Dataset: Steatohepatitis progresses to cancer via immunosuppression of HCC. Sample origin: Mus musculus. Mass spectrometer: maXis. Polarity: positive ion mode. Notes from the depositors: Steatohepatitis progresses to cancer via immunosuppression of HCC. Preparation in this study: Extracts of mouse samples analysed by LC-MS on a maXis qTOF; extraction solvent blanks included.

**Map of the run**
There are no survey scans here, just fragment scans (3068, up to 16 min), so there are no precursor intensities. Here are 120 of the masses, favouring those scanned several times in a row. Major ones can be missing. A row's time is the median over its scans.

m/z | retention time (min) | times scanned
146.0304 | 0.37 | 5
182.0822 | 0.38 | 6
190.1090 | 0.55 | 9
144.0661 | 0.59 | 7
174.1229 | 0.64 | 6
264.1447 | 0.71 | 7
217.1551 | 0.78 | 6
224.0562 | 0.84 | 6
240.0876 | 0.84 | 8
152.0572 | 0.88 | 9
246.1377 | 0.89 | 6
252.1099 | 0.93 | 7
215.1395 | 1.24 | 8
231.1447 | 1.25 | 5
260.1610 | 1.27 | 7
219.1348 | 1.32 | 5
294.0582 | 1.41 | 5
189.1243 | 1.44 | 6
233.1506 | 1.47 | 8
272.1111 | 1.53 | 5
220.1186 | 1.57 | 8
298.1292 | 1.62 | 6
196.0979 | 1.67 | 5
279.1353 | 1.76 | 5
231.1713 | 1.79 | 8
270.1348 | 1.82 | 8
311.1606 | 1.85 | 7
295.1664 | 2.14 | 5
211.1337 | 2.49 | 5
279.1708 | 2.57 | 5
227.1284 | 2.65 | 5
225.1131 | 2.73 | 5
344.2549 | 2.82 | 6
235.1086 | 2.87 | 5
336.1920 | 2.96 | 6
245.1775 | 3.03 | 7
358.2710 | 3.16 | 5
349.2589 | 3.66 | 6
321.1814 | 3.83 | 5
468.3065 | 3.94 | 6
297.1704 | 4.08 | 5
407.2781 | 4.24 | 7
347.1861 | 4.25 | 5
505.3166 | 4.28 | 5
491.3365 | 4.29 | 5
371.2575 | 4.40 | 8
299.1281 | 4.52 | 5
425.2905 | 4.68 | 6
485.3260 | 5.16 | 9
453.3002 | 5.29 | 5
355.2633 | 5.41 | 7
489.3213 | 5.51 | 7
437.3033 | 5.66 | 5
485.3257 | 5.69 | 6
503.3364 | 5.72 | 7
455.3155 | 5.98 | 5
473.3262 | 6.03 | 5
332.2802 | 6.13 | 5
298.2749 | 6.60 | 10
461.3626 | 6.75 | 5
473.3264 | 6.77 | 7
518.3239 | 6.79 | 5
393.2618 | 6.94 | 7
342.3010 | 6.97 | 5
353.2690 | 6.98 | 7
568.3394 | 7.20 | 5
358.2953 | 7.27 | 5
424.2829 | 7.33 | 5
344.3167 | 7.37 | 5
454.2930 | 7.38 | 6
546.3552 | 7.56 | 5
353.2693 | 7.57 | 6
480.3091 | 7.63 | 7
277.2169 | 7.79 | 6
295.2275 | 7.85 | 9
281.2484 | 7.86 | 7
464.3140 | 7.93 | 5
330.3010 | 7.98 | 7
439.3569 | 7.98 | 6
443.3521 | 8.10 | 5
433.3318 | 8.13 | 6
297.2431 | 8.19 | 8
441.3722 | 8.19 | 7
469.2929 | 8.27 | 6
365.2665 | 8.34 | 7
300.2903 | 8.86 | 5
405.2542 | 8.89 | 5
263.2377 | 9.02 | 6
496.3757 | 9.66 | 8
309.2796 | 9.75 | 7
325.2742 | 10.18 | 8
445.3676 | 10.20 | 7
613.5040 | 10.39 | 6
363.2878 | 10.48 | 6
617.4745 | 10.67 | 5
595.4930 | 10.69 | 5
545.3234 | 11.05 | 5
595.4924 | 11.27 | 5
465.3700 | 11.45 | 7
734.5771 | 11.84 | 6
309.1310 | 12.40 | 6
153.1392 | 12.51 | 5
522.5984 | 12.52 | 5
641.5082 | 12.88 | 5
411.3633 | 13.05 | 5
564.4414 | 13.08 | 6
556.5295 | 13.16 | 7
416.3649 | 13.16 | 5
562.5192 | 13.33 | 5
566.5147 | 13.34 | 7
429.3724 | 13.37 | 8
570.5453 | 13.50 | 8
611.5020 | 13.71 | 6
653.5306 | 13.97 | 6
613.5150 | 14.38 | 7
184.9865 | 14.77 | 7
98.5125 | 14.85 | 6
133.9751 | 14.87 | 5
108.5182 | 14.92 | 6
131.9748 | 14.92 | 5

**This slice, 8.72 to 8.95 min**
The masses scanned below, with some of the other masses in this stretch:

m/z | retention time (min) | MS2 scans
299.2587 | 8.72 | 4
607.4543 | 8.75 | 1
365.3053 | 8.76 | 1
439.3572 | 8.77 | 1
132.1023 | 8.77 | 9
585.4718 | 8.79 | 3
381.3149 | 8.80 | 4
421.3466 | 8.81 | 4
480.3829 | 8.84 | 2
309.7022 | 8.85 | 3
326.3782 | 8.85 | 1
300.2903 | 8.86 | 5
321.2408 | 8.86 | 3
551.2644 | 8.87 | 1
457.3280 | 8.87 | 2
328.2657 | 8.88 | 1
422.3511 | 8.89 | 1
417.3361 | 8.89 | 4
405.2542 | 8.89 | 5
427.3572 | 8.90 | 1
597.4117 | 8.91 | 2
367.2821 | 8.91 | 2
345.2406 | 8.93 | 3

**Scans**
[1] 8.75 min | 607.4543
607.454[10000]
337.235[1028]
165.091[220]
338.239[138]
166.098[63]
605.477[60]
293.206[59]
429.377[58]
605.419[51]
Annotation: Ion formula probably C34H64NaO7+.
Annotated peaks:
607.454 C34H64NaO7+ precursor
165.091 C10H13O2+

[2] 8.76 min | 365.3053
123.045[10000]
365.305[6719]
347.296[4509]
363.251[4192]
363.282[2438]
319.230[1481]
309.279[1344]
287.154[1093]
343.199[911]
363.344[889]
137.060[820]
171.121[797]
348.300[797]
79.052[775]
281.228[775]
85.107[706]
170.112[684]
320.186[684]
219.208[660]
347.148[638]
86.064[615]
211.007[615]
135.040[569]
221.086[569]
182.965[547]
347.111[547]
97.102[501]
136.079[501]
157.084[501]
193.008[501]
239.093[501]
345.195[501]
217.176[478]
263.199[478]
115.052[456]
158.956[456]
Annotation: Composition C23H41O3+; not identified further. Estimated probability 0.94.
Annotated peaks:
365.305 C23H41O3+ precursor
347.296 C23H39O2+ (loss of H2O)
309.279 C20H37O2+ (loss of C3H4O)
281.228 C21H29+
263.199 C17H27O2+
137.060 C8H9O2+
123.045 C7H7O2+
97.102 C7H13+

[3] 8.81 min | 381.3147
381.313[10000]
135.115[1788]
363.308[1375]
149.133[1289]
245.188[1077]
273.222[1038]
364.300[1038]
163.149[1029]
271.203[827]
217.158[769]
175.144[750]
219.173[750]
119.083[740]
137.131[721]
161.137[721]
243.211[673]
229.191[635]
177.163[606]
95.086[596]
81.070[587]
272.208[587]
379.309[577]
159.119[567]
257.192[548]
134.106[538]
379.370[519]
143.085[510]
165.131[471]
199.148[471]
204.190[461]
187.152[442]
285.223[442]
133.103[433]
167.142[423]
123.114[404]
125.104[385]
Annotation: Ion formula probably C27H41O+. This scan alone may not settle the call.

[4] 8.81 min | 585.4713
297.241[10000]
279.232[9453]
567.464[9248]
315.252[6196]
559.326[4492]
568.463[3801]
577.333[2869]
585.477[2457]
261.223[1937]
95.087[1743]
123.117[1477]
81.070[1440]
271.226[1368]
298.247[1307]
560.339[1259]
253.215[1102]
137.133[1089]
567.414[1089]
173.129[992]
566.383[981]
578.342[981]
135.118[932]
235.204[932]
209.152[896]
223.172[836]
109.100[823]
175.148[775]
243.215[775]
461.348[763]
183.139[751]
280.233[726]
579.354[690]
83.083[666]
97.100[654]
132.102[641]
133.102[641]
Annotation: Ion formula probably C34H65O7+.
Annotated peaks:
585.477 C34H65O7+ precursor
567.464 C34H63O6+ (loss of H2O)
461.348 C25H49O7+
315.252 C18H35O4+
297.241 C18H33O3+
279.232 C18H31O2+
271.226 C16H31O3+
261.223 C18H29O+
235.204 C16H27O+
209.152 C13H21O2+
183.139 C11H19O2+
175.148 C13H19+
137.133 C10H17+
135.118 C10H15+
133.102 C10H13+
123.117 C9H15+
109.100 C8H13+
97.100 C7H13+
95.087 C7H11+
81.070 C6H9+

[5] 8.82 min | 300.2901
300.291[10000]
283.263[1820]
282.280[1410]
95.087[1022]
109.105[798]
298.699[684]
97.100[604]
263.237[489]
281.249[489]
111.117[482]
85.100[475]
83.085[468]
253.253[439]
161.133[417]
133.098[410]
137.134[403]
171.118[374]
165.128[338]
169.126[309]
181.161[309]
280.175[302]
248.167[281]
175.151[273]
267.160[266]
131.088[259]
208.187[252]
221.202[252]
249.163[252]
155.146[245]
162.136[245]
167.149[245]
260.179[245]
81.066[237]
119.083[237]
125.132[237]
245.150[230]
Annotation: Composition C18H38NO2+; not identified further.

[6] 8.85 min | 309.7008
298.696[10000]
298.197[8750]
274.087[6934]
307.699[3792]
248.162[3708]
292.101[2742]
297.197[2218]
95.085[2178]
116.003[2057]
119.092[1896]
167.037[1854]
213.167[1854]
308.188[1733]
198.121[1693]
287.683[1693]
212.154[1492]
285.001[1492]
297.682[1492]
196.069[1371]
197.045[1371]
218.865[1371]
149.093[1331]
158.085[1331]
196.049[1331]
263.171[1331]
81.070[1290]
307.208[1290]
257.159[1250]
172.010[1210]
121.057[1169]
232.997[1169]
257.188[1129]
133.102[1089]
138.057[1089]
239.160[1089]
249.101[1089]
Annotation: Low-mass fragments fit 81.070 C6H9+. No confident formula. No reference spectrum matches.

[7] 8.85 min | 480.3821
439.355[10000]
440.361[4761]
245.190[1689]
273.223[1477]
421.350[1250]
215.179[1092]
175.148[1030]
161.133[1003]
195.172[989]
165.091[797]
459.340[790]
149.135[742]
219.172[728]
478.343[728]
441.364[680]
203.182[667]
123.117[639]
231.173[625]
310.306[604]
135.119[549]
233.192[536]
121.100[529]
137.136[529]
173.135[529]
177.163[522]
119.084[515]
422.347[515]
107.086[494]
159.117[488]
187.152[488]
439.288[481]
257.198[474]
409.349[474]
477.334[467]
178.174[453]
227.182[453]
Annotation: Low-mass fragments fit 161.133 C12H17+, 123.117 C9H15+. No confident formula. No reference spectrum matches.

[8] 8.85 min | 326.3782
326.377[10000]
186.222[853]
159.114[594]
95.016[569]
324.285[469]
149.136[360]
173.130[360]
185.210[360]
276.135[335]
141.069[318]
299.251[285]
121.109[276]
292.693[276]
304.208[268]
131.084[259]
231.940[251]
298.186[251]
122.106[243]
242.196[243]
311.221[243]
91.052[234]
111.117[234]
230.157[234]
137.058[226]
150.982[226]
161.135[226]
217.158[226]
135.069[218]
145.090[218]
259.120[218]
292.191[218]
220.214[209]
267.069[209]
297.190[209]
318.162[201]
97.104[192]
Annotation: Ion formula probably C22H48N+.

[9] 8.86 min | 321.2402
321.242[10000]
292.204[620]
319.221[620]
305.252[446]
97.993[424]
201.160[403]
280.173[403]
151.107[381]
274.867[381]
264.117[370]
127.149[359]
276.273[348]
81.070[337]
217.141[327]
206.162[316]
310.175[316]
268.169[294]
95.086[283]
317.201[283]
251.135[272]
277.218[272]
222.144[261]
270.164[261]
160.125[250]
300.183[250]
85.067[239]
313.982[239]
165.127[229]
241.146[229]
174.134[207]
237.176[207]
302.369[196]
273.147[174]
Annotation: Ion formula probably C20H33O3+. This scan alone may not settle the call.

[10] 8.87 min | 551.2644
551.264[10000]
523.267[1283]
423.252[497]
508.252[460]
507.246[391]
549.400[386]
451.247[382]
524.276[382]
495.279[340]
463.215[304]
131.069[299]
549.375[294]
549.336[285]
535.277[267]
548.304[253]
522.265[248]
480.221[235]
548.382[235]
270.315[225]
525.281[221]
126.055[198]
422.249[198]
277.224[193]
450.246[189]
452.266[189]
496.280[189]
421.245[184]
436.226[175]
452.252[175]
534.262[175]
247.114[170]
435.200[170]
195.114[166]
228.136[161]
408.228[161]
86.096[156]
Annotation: Ion formula probably C28H35N6O6+. The call may need more than this one scan.

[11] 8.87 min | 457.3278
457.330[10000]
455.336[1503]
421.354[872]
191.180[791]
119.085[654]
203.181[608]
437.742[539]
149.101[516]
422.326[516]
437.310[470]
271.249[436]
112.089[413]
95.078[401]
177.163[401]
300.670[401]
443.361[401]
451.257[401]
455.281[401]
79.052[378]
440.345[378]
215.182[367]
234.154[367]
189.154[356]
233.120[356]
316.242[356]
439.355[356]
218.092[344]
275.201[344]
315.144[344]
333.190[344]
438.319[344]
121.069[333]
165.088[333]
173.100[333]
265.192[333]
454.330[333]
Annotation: Ion formula probably C27H46NaO4+. This ion alone may not settle the call.

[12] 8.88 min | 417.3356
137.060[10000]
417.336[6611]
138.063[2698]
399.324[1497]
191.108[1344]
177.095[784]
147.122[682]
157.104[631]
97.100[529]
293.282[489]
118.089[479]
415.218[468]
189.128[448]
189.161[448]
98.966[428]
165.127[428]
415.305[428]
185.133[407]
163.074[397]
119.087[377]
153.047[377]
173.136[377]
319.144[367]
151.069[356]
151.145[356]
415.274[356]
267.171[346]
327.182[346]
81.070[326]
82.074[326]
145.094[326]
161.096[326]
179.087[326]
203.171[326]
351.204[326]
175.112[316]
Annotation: C27H45O3+; most likely C27H44O3 as [M+H]+. No structure assigned. Estimated probability 0.74.
Annotated peaks:
417.336 C27H45O3+ precursor
399.324 C27H43O2+ (loss of H2O)
191.108 C12H15O2+
189.128 C13H17O+
185.133 C14H17+
165.127 C11H17O+
137.060 C8H9O2+
97.100 C7H13+

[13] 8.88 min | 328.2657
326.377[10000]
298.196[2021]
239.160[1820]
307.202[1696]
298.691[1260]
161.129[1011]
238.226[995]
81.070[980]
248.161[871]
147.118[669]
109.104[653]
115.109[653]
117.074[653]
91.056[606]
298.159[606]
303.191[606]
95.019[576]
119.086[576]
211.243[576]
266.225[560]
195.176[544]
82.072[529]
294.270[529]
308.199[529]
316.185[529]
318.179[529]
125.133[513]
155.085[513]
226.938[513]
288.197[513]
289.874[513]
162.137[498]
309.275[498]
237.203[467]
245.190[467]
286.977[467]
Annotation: Ion formula probably C22H34NO+. This scan alone may not settle the call. Some main peaks are unassigned, so the spectrum may be mixed.

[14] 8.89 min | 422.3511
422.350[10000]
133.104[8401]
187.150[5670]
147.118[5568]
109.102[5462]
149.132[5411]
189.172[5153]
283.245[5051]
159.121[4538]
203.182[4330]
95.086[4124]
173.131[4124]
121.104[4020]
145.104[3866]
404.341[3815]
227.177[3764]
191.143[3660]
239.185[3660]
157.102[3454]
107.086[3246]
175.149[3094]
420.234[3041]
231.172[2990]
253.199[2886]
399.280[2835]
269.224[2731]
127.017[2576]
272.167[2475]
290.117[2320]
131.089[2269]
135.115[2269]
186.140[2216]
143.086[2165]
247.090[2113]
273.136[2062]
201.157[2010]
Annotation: Ion formula probably C30H45O+. The selected precursor is its M+1 isotope peak.

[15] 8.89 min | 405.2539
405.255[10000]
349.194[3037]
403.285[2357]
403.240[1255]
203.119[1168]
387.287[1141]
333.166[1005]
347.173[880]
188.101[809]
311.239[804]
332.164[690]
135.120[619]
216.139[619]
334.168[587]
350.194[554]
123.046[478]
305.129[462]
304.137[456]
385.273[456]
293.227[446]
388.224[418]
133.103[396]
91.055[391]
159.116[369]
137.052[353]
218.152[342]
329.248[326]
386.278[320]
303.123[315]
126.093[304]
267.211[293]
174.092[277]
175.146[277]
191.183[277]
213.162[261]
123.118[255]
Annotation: Precursor loses C4H8 to 349.194. Low-mass fragments fit 126.093 C7H12NO+, 123.118 C9H15+, 91.055 C7H7+. No confident formula. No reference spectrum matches.

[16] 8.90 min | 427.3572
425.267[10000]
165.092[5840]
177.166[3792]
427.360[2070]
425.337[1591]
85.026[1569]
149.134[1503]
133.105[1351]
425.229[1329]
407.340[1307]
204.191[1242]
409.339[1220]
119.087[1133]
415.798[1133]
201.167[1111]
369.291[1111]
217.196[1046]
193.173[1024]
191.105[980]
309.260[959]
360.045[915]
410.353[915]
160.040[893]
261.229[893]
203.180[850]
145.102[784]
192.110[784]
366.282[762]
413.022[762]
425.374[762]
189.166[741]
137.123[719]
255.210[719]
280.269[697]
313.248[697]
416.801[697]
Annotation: Ion formula probably C29H47O2+.

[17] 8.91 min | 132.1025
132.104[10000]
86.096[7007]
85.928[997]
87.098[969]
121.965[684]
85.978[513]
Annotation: Tentatively Leucine, CC(C)CC(N)C(=O)O or a related isomer (C6H13NO2, [M+H]+). This scan alone may not settle the call. Estimated probability 0.67.
Annotated peaks:
132.104 C6H14NO2+ precursor
86.096 C5H12N+ (loss of CH2O2)

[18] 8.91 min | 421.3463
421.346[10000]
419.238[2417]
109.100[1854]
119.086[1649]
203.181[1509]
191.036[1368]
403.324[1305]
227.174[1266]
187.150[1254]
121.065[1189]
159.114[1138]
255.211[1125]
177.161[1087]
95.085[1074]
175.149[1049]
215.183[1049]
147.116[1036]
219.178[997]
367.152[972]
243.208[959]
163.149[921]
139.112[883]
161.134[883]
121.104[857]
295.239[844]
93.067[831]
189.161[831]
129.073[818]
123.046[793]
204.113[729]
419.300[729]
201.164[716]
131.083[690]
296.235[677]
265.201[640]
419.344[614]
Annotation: Composition C30H45O+; not identified further. This scan alone may not settle the call.

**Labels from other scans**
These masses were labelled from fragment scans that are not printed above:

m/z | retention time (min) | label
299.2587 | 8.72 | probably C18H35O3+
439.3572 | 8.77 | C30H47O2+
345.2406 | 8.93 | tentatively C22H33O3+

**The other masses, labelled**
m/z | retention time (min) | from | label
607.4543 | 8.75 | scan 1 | tentatively C34H64NaO7+
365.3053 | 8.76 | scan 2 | C23H41O3+
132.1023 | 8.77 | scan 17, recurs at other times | tentatively Leucine or an isomer, C6H13NO2 [M+H]+ (perhaps background, or a peak's tail)
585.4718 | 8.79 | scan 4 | tentatively C34H65O7+
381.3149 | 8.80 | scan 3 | tentatively C27H41O+
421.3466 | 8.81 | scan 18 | probably C30H45O+
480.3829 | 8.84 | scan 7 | unknown
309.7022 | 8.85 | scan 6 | unknown
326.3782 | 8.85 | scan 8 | tentatively C22H48N+
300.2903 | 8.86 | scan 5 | probably C18H38NO2+
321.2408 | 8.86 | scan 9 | tentatively C20H33O3+
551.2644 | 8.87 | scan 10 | tentatively C28H35N6O6+
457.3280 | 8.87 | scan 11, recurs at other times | tentatively C27H46NaO4+ (perhaps background, or a peak's tail)
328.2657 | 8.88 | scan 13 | tentatively C22H34NO+ (the spectrum may be mixed)
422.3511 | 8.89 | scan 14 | perhaps an isotope peak of C30H45O+
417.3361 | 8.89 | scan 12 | probably C27H44O3 [M+H]+
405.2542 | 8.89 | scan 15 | unknown
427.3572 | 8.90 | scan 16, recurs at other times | tentatively C29H47O2+ (perhaps background, or a peak's tail)
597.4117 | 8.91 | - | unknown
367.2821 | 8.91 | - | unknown